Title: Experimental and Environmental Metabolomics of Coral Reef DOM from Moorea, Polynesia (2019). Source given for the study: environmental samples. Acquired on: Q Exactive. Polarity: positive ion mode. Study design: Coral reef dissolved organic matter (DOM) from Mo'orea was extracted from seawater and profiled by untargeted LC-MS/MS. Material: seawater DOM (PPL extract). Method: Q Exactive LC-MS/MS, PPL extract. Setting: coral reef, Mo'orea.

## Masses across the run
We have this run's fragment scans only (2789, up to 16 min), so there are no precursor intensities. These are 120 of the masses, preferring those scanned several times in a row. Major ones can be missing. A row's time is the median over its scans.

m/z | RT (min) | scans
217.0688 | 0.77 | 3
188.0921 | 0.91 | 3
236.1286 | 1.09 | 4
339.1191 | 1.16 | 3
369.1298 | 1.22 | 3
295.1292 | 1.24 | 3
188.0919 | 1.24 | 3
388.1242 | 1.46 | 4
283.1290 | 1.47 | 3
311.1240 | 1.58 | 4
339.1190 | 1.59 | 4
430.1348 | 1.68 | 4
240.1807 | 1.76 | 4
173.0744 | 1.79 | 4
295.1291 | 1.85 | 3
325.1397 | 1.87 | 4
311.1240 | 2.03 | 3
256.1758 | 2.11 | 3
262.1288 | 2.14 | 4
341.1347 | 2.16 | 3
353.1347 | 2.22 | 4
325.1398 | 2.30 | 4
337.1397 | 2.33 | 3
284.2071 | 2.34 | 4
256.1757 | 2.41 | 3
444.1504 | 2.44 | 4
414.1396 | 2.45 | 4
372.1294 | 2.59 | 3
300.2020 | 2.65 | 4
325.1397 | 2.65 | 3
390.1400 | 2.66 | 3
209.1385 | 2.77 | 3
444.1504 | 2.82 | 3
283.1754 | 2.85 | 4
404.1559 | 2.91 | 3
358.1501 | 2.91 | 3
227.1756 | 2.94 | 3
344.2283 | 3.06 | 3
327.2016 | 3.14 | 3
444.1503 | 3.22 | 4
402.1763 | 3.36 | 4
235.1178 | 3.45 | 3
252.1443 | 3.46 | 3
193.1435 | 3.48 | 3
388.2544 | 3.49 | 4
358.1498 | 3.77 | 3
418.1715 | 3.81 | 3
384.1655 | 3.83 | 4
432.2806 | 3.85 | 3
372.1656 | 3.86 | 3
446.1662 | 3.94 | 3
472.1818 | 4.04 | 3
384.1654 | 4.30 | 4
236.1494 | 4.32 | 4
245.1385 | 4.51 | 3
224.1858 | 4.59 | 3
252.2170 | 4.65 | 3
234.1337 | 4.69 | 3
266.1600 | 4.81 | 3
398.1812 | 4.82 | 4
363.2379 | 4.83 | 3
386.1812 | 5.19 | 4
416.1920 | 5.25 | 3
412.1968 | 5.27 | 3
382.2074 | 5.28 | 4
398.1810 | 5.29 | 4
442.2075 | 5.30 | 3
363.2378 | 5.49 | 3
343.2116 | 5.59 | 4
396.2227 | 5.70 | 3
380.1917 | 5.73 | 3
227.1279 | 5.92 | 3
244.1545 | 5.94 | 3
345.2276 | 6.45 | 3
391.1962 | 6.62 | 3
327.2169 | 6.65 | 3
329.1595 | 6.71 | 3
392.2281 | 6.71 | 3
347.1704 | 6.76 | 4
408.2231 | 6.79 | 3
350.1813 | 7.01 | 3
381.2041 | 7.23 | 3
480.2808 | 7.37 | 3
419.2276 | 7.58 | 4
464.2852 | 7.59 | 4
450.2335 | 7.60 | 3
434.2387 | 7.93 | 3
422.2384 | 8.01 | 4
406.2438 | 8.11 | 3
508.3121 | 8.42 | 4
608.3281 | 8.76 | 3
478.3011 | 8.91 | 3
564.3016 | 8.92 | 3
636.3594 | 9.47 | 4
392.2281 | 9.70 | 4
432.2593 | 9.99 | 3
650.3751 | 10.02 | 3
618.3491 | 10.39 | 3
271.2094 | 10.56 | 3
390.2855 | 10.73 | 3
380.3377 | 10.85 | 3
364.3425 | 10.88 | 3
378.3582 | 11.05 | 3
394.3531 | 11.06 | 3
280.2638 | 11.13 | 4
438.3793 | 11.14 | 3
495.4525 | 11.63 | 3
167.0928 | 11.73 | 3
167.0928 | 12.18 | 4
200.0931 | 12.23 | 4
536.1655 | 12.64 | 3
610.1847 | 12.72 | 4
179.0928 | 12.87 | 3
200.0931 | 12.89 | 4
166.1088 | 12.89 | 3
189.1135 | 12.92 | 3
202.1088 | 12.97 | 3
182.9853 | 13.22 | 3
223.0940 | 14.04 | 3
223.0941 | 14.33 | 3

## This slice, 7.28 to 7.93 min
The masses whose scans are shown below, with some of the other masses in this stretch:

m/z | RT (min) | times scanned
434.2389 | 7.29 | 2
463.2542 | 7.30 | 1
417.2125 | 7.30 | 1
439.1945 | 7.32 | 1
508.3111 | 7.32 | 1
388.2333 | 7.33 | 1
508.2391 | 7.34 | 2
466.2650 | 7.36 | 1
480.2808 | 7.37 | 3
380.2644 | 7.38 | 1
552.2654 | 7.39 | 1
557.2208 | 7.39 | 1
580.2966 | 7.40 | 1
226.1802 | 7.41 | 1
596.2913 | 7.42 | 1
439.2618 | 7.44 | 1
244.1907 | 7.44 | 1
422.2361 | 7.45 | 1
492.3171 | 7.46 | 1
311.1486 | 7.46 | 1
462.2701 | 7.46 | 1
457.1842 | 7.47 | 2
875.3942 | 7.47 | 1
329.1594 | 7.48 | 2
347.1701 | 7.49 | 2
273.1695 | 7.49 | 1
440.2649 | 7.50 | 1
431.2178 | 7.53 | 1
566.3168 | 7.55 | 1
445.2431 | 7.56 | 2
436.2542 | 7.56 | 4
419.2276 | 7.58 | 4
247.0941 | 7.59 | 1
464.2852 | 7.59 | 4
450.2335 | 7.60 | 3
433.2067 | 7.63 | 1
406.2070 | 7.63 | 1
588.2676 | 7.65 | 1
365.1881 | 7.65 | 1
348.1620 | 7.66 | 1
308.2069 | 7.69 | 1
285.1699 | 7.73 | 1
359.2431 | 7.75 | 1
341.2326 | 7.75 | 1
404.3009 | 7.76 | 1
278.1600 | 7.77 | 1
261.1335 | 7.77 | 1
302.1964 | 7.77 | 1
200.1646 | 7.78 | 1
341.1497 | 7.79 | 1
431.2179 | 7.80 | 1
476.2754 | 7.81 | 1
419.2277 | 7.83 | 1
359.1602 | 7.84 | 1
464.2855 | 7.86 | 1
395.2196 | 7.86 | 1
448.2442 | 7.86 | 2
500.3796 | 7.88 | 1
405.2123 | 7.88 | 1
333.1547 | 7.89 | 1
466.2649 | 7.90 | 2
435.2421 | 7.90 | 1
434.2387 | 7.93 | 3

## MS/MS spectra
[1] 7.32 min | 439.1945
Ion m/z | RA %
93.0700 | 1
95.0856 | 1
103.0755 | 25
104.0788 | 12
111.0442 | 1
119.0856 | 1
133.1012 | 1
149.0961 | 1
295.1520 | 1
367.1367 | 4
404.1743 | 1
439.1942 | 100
Best ion formula, uncertain: C20H32NaO9+. Another ion of the same compound would help confirm this. (p = 0.86).
Assigned peaks: 439.1942 = C20H32NaO9+ (precursor) | 367.1367 = C16H24NaO8+ | 295.1520 = C14H24NaO5+ | 149.0961 = C10H13O+ | 133.1012 = C10H13+ | 119.0856 = C9H11+ | 111.0442 = C6H7O2+ | 103.0755 = C5H11O2+ | 95.0856 = C7H11+ | 93.0700 = C7H9+

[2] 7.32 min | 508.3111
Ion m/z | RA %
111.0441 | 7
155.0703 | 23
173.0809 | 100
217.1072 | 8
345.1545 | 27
Small ions: 173.0809 C8H13O4+, 155.0703 C8H11O3+, 111.0441 C6H7O2+. No confident formula. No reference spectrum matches.

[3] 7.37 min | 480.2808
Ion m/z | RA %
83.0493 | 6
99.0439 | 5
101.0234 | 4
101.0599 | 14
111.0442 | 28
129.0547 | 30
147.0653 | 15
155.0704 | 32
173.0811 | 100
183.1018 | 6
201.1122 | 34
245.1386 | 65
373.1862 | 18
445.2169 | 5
Ion C22H42NO10+, likely [M+NH4]+ of C22H38O10; structure open. (p = 0.97).
Assigned peaks: 245.1386 = C12H21O5+ | 201.1122 = C10H17O4+ | 183.1018 = C10H15O3+ | 173.0811 = C8H13O4+ | 155.0704 = C8H11O3+ | 111.0442 = C6H7O2+ | 101.0599 = C5H9O2+ | 101.0234 = C4H5O3+ | 99.0439 = C5H7O2+ | 83.0493 = C5H7O+

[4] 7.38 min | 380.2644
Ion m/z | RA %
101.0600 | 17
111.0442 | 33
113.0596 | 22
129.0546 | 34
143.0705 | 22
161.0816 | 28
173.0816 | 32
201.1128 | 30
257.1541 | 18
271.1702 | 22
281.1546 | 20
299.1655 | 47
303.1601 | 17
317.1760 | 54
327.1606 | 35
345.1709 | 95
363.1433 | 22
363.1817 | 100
The ion is C18H38NO7+. A better scan would help confirm this. Much of the strong signal is not assigned to this ion.

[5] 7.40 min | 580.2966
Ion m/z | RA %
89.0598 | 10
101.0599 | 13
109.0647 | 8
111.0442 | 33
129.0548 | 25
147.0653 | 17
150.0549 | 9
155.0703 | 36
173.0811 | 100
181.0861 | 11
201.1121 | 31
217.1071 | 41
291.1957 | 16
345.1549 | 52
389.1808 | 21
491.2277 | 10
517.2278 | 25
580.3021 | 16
Ion C26H46NO13+, likely [M+NH4]+ of C26H42O13; structure open. (p = 0.97).
Assigned peaks: 580.3021 = C26H46NO13+ (precursor) | 517.2278 = C24H37O12+ | 491.2277 = C26H35O9+ | 389.1808 = C18H29O9+ | 345.1549 = C16H25O8+ | 291.1957 = C18H27O3+ | 217.1071 = C10H17O5+ | 201.1121 = C10H17O4+ | 181.0861 = C10H13O3+ | 173.0811 = C8H13O4+ | 155.0703 = C8H11O3+ | 150.0549 = C8H8NO2+ | 111.0442 = C6H7O2+ | 109.0647 = C7H9O+ | 101.0599 = C5H9O2+ | 89.0598 = C4H9O2+

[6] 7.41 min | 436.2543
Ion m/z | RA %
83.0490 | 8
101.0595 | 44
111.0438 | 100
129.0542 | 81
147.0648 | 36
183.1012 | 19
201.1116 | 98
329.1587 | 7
Tentatively (AA-BD)2 linear, O=C(O)CCCCC(=O)OCCCCOC(=O)CCCCC(=O)OCCCCO (C20H34O9, [M+NH4]+). (p = 0.63).
Chance of each structure for C20H34O9 [M+NH4]+: (AA-BD)2 linear, O=C(O)CCCCC(=O)OCCCCOC(=O)CCCCC(=O)OCCCCO (0.63) | none of these (0.37)
Assigned peaks: 201.1116 = C10H17O4+ | 183.1012 = C10H15O3+ | 111.0438 = C6H7O2+ | 101.0595 = C5H9O2+ | 83.0490 = C5H7O+

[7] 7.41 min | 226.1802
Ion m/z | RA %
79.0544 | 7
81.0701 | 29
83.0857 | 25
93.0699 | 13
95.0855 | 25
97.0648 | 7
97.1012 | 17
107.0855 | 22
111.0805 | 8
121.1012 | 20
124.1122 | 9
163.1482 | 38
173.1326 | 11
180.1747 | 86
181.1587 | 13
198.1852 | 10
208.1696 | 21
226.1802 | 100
Level 3: related to the [M+H-H2O]+ ion of Brassylic acid, O=C(O)CCCCCCCCCCCC(=O)O, with +HN -O (-0.9840 Da). That gives C13H24NO2+. Most simply O replaced by NH (such as acid to amide), position undetermined. The formula is firmer than the structure.
Assigned peaks: 226.1802 = C13H24NO2+ (precursor) | 208.1696 = C13H22NO+ | 181.1587 = C12H21O+ | 180.1747 = C12H22N+ | 173.1326 = C13H17+ | 163.1482 = C12H19+ | 124.1122 = C8H14N+ | 121.1012 = C9H13+ | 111.0805 = C7H11O+ | 107.0855 = C8H11+ | 97.1012 = C7H13+ | 97.0648 = C6H9O+ | 95.0855 = C7H11+ | 93.0699 = C7H9+ | 83.0857 = C6H11+ | 81.0701 = C6H9+ | 79.0544 = C6H7+

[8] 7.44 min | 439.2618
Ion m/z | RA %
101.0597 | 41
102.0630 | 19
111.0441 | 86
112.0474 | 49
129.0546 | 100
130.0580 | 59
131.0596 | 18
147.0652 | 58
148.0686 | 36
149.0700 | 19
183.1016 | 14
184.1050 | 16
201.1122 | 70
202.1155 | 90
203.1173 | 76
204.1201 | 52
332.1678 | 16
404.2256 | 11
Mass differences fit H2O + NH3 to 404.2256. Small ions: 111.0441 C6H7O2+, 101.0597 C5H9O2+. No confident formula. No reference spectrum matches.

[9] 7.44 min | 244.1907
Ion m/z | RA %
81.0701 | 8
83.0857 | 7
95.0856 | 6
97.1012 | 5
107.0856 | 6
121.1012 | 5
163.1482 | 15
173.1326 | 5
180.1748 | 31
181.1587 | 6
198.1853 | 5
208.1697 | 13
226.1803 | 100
Ion C13H26NO3+, likely [M+H]+ of C13H25NO3; structure open. (p = 0.99).
Chance of each structure for C13H25NO3 [M+H]+: 13-amino-13-oxotridecanoic acid, NC(=O)CCCCCCCCCCCC(=O)O (in silico) (0.21) | none of these (0.79)
Assigned peaks: 226.1803 = C13H24NO2+ | 208.1697 = C13H22NO+ | 198.1853 = C12H24NO+ | 181.1587 = C12H21O+ | 180.1748 = C12H22N+ | 173.1326 = C13H17+ | 163.1482 = C12H19+ | 121.1012 = C9H13+ | 107.0856 = C8H11+ | 97.1012 = C7H13+ | 95.0856 = C7H11+ | 83.0857 = C6H11+ | 81.0701 = C6H9+

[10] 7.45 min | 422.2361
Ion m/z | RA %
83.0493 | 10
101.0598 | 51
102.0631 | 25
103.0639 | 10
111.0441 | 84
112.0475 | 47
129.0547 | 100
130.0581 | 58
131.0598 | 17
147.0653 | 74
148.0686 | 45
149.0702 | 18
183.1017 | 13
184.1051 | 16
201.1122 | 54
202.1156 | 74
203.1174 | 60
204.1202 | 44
Small ions: 111.0441 C6H7O2+, 101.0598 C5H9O2+, 83.0493 C5H7O+. No confident formula. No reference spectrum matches.

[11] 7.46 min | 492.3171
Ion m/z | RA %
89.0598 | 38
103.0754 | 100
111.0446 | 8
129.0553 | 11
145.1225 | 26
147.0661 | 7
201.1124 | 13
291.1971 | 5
Tentative formulas, best first: C24H46NO9+ 0.85. Under C24H46NO9+: assigned product ions: 201.1124 C10H17O4+, 145.1225 C8H17O2+, 111.0446 C6H7O2+, 103.0754 C5H11O2+, 89.0598 C4H9O2+. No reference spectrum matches.

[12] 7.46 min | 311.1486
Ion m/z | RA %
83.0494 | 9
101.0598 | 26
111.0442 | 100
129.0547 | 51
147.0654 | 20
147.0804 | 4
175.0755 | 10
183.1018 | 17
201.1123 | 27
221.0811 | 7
Best ion formula, uncertain: C16H23O6+. A better scan would help confirm this. (p = 0.75).
Chance of each structure for C16H22O6 [M+H]+: COC(=O)CCc1oc(CCCC(C)=O)c(C)c1C(=O)OC (0.11) | none of these (0.89)
Assigned peaks: 221.0811 = C12H13O4+ | 201.1123 = C10H17O4+ | 183.1018 = C10H15O3+ | 175.0755 = C11H11O2+ | 111.0442 = C6H7O2+ | 101.0598 = C5H9O2+ | 83.0494 = C5H7O+

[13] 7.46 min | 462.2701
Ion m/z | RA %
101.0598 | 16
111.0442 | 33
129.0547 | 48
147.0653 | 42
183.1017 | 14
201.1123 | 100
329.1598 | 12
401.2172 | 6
Ion C22H40NO9+, likely [M+NH4]+ of C22H36O9; structure open. (p = 0.85).
Assigned peaks: 401.2172 = C20H33O8+ | 329.1598 = C16H25O7+ | 201.1123 = C10H17O4+ | 183.1017 = C10H15O3+ | 111.0442 = C6H7O2+ | 101.0598 = C5H9O2+

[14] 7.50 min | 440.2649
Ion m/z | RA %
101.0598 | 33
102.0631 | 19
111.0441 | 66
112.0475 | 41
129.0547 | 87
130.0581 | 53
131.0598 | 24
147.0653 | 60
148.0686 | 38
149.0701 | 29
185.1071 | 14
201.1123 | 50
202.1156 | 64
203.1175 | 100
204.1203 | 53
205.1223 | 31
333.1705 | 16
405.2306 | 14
The ion is C23H38NO7+. A better scan would help confirm this. Much of the strong signal is not assigned to this ion.

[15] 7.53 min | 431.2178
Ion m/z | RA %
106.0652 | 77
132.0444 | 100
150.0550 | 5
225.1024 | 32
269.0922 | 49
Ion C23H31N2O6+, likely [M+H]+ of C23H30N2O6; structure open. (p = 0.98). Class: Benzene and substituted derivatives.
Chance of each structure for C23H30N2O6 [M+H]+: O=C(Nc1ccc(Cc2ccc(NC(=O)OCCCCO)cc2)cc1)OCCCCO (0.21) | none of these (0.79)
Assigned peaks: 269.0922 = C15H13N2O3+ | 225.1024 = C14H13N2O+ | 150.0550 = C8H8NO2+ | 132.0444 = C8H6NO+ | 106.0652 = C7H8N+

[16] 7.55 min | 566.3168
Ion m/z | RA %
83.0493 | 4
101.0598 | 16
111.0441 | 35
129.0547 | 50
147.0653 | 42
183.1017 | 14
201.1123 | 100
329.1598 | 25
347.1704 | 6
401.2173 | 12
Ion C26H48NO12+, likely [M+NH4]+ of C26H44O12; structure open. (p = 0.97).
Assigned peaks: 401.2173 = C20H33O8+ | 347.1704 = C16H27O8+ | 329.1598 = C16H25O7+ | 201.1123 = C10H17O4+ | 183.1017 = C10H15O3+ | 111.0441 = C6H7O2+ | 101.0598 = C5H9O2+ | 83.0493 = C5H7O+

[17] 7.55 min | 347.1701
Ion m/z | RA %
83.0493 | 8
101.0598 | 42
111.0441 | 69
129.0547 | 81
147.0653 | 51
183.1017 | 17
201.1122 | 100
The ion is C16H27O8+. (p = 1.00).
Assigned peaks: 201.1122 = C10H17O4+ | 183.1017 = C10H15O3+ | 111.0441 = C6H7O2+ | 101.0598 = C5H9O2+ | 83.0493 = C5H7O+

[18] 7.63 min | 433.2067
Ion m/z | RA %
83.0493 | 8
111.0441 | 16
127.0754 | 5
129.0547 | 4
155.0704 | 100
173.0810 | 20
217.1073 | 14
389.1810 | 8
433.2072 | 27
The ion is C20H33O10+. (p = 0.94).
Assigned peaks: 433.2072 = C20H33O10+ (precursor) | 389.1810 = C18H29O9+ | 217.1073 = C10H17O5+ | 173.0810 = C8H13O4+ | 155.0704 = C8H11O3+ | 127.0754 = C7H11O2+ | 111.0441 = C6H7O2+ | 83.0493 = C5H7O+

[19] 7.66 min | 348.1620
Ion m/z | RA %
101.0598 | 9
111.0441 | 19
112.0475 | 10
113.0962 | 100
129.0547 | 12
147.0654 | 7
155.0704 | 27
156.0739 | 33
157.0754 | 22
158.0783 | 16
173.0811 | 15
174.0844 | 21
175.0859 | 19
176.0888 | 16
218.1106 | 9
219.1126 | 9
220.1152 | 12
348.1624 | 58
Small ions: 155.0704 C8H11O3+, 113.0962 C7H13O+, 111.0441 C6H7O2+, 101.0598 C5H9O2+. No confident formula. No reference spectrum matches.

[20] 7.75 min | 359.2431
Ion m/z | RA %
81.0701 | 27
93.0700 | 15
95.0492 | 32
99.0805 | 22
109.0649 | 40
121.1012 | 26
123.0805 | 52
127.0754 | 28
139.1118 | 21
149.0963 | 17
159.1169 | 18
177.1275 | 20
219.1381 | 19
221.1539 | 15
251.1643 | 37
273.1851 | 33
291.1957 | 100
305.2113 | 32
Ion C19H35O6+, likely [M+H]+ of C19H34O6; structure open. (p = 0.97).
Assigned peaks: 305.2113 = C19H29O3+ | 291.1957 = C18H27O3+ | 273.1851 = C18H25O2+ | 177.1275 = C12H17O+ | 159.1169 = C12H15+ | 149.0963 = C10H13O+ | 139.1118 = C9H15O+ | 127.0754 = C7H11O2+ | 123.0805 = C8H11O+ | 121.1012 = C9H13+ | 109.0649 = C7H9O+ | 99.0805 = C6H11O+ | 95.0492 = C6H7O+ | 93.0700 = C7H9+ | 81.0701 = C6H9+

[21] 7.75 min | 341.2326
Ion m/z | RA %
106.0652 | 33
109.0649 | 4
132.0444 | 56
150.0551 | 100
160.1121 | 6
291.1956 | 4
The ion is C19H33O5+. A better scan would help confirm this. Much of the strong signal is not assigned to this ion.

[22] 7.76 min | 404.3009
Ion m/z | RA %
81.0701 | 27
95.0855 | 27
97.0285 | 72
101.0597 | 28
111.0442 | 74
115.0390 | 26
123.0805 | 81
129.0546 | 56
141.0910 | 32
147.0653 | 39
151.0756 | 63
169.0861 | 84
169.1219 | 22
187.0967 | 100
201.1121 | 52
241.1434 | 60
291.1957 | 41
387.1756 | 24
Best ion formula, uncertain: C21H42NO6+. (p = 0.56).
Assigned peaks: 291.1957 = C18H27O3+ | 201.1121 = C10H17O4+ | 187.0967 = C9H15O4+ | 169.1219 = C10H17O2+ | 169.0861 = C9H13O3+ | 151.0756 = C9H11O2+ | 141.0910 = C8H13O2+ | 123.0805 = C8H11O+ | 115.0390 = C5H7O3+ | 111.0442 = C6H7O2+ | 101.0597 = C5H9O2+ | 97.0285 = C5H5O2+ | 95.0855 = C7H11+ | 81.0701 = C6H9+

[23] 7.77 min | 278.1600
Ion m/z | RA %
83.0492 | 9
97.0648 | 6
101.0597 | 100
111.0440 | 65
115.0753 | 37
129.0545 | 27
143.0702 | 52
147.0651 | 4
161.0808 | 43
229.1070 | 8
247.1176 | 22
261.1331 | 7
The ion is C12H24NO6+. (p = 1.00).
Assigned peaks: 261.1331 = C12H21O6+ | 247.1176 = C11H19O6+ | 229.1070 = C11H17O5+ | 161.0808 = C7H13O4+ | 143.0702 = C7H11O3+ | 115.0753 = C6H11O2+ | 111.0440 = C6H7O2+ | 101.0597 = C5H9O2+ | 97.0648 = C6H9O+ | 83.0492 = C5H7O+

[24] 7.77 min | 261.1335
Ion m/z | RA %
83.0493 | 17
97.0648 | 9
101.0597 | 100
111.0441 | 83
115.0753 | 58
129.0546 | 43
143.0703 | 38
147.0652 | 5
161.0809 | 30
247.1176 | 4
Ion C12H21O6+, likely [M+H]+ of C12H20O6; structure open. (p = 0.90).
Assigned peaks: 247.1176 = C11H19O6+ | 161.0809 = C7H13O4+ | 143.0703 = C7H11O3+ | 115.0753 = C6H11O2+ | 111.0441 = C6H7O2+ | 101.0597 = C5H9O2+ | 97.0648 = C6H9O+ | 83.0493 = C5H7O+

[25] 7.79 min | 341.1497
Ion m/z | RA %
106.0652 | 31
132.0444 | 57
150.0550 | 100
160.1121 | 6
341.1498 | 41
Ion C19H21N2O4+, likely [M+H]+ of C19H20N2O4; structure open. (p = 0.76).
Assigned peaks: 341.1498 = C19H21N2O4+ (precursor) | 160.1121 = C11H14N+ | 150.0550 = C8H8NO2+ | 132.0444 = C8H6NO+ | 106.0652 = C7H8N+

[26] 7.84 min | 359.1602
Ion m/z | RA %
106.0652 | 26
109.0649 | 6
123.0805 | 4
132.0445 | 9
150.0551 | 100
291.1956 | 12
Ion C19H23N2O5+, likely [M+H]+ of C19H22N2O5; structure open. (p = 0.72).
Assigned peaks: 150.0551 = C8H8NO2+ | 132.0445 = C8H6NO+ | 123.0805 = C8H11O+ | 109.0649 = C7H9O+ | 106.0652 = C7H8N+

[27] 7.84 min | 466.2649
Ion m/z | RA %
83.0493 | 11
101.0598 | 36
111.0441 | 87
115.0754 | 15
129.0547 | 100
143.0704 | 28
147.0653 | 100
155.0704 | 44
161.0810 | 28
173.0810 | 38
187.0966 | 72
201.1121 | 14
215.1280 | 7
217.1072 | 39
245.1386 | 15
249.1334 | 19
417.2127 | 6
Ion C21H40NO10+, likely [M+NH4]+ of C21H36O10; structure open. (p = 0.89).
Assigned peaks: 417.2127 = C20H33O9+ | 249.1334 = C11H21O6+ | 245.1386 = C12H21O5+ | 217.1072 = C10H17O5+ | 215.1280 = C11H19O4+ | 201.1121 = C10H17O4+ | 187.0966 = C9H15O4+ | 173.0810 = C8H13O4+ | 161.0810 = C7H13O4+ | 155.0704 = C8H11O3+ | 143.0704 = C7H11O3+ | 115.0754 = C6H11O2+ | 111.0441 = C6H7O2+ | 101.0598 = C5H9O2+ | 83.0493 = C5H7O+

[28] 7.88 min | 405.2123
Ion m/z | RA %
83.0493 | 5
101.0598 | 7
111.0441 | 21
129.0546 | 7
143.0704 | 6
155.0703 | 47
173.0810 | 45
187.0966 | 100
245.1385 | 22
Ion C19H33O9+, likely [M+H]+ of C19H32O9; structure open. (p = 0.97).
Assigned peaks: 245.1385 = C12H21O5+ | 187.0966 = C9H15O4+ | 173.0810 = C8H13O4+ | 155.0703 = C8H11O3+ | 143.0704 = C7H11O3+ | 111.0441 = C6H7O2+ | 101.0598 = C5H9O2+ | 83.0493 = C5H7O+

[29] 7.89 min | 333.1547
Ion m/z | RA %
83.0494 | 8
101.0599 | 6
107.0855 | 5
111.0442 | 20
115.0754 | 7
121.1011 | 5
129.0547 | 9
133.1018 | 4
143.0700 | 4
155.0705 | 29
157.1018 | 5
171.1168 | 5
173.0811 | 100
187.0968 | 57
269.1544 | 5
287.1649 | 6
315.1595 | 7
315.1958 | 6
Ion C15H25O8+, likely [M+H]+ of C15H24O8; structure open. (p = 0.94). Class: Carboxylic acids and derivatives.
Assigned peaks: 187.0968 = C9H15O4+ | 173.0811 = C8H13O4+ | 171.1168 = C13H15+ | 157.1018 = C12H13+ | 155.0705 = C8H11O3+ | 143.0700 = C7H11O3+ | 133.1018 = C10H13+ | 121.1011 = C9H13+ | 115.0754 = C6H11O2+ | 111.0442 = C6H7O2+ | 107.0855 = C8H11+ | 101.0599 = C5H9O2+ | 83.0494 = C5H7O+

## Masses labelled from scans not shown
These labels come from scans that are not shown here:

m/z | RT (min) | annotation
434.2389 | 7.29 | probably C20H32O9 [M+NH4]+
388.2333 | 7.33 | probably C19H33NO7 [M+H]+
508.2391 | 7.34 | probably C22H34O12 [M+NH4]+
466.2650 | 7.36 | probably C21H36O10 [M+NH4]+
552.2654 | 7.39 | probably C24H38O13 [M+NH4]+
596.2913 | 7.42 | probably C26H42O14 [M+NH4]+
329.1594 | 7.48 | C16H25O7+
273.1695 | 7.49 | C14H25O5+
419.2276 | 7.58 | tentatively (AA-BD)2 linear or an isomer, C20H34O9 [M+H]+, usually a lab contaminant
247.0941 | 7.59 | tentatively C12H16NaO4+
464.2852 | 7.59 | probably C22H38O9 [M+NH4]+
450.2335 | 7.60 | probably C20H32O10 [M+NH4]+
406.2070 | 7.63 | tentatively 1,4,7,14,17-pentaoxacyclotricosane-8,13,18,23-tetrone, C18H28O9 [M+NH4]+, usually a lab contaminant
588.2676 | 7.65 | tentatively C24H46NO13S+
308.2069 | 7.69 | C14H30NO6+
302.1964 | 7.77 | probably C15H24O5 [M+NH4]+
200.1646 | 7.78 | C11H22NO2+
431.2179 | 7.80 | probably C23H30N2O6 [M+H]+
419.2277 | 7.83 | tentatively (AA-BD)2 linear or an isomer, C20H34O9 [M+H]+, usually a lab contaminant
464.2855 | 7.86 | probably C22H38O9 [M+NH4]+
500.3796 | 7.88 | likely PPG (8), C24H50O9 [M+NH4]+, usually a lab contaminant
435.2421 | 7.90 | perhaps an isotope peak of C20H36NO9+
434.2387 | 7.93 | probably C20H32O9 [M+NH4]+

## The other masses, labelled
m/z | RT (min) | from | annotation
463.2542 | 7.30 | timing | probably [M+H]+ of the molecule that gives 480.2808 (C22H38O10)
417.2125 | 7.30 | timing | probably [M+H]+ of the molecule that gives 434.2389 (C20H32O9)
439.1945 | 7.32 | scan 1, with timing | probably [M+Na]+ of the molecule that gives 434.2389 (C20H32O9)
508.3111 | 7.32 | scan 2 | unassigned
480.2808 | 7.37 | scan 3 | probably C22H38O10 [M+NH4]+
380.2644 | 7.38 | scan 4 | probably C18H38NO7+ (the spectrum may be mixed)
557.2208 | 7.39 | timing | probably [M+Na]+ of the molecule that gives 552.2654 (C24H38O13)
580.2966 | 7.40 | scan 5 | probably C26H42O13 [M+NH4]+
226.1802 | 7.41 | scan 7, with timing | probably [M+H-H2O]+ of the molecule that gives 244.1907 (C13H25NO3)
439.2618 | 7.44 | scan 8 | unassigned
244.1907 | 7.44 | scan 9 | probably C13H25NO3 [M+H]+
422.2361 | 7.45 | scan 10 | unassigned
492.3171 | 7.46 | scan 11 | unassigned
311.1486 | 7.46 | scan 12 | tentatively C16H23O6+
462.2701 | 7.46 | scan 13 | probably C22H36O9 [M+NH4]+
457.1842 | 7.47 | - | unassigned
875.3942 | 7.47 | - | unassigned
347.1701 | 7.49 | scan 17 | C16H27O8+
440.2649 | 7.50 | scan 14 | probably C23H38NO7+ (the spectrum may be mixed)
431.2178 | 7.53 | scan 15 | probably C23H30N2O6 [M+H]+
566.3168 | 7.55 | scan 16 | probably C26H44O12 [M+NH4]+
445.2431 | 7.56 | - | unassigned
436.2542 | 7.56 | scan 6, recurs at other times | tentatively (AA-BD)2 linear, C20H34O9 [M+NH4]+, usually a lab contaminant (perhaps background, or a peak's tail)
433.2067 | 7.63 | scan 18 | C20H33O10+
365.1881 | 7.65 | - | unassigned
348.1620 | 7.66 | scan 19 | unassigned
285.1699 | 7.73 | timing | probably [M+H]+ of the molecule that gives 302.1964 (C15H24O5)
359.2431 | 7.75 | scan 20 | probably C19H34O6 [M+H]+
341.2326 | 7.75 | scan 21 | probably C19H33O5+ (the spectrum may be mixed)
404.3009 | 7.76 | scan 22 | tentatively C21H42NO6+
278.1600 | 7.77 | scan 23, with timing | probably [M+NH4]+ of the molecule that gives 261.1335 (C12H20O6)
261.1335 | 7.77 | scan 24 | probably C12H20O6 [M+H]+
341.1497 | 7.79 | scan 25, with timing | probably [M+H-H2O]+ of the molecule that gives 359.1602 (C19H22N2O5)
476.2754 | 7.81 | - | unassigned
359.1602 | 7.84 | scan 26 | probably C19H22N2O5 [M+H]+
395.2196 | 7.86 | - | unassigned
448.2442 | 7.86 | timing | probably [M+NH4]+ of the molecule that gives 431.2179 (C23H30N2O6)
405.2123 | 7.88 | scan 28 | probably C19H32O9 [M+H]+
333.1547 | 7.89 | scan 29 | probably C15H24O8 [M+H]+
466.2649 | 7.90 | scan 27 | probably C21H36O10 [M+NH4]+

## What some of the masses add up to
- At 7.29 min, 3 masses probably come from one molecule, C20H32O9: 434.2389 [M+NH4]+, 417.2125 [M+H]+ and 439.1945 [M+Na]+.
- At 7.37 min, 2 masses probably come from one molecule, C22H38O10: 480.2808 [M+NH4]+ and 463.2542 [M+H]+.
- At 7.39 min, 2 masses probably come from one molecule, C24H38O13: 552.2654 [M+NH4]+ and 557.2208 [M+Na]+.
- At 7.44 min, 2 masses probably come from one molecule, C13H25NO3: 244.1907 [M+H]+ and 226.1802 [M+H-H2O]+.
- At 7.77 min, 2 masses probably come from one molecule, C12H20O6: 261.1335 [M+H]+ and 278.1600 [M+NH4]+.
- At 7.77 min, 2 masses probably come from one molecule, C15H24O5: 302.1964 [M+NH4]+ and 285.1699 [M+H]+.
- At 7.80 min, 2 masses probably come from one molecule, C23H30N2O6: 431.2179 [M+H]+ and 448.2442 [M+NH4]+.
- At 7.84 min, 2 masses probably come from one molecule, C19H22N2O5: 359.1602 [M+H]+ and 341.1497 [M+H-H2O]+.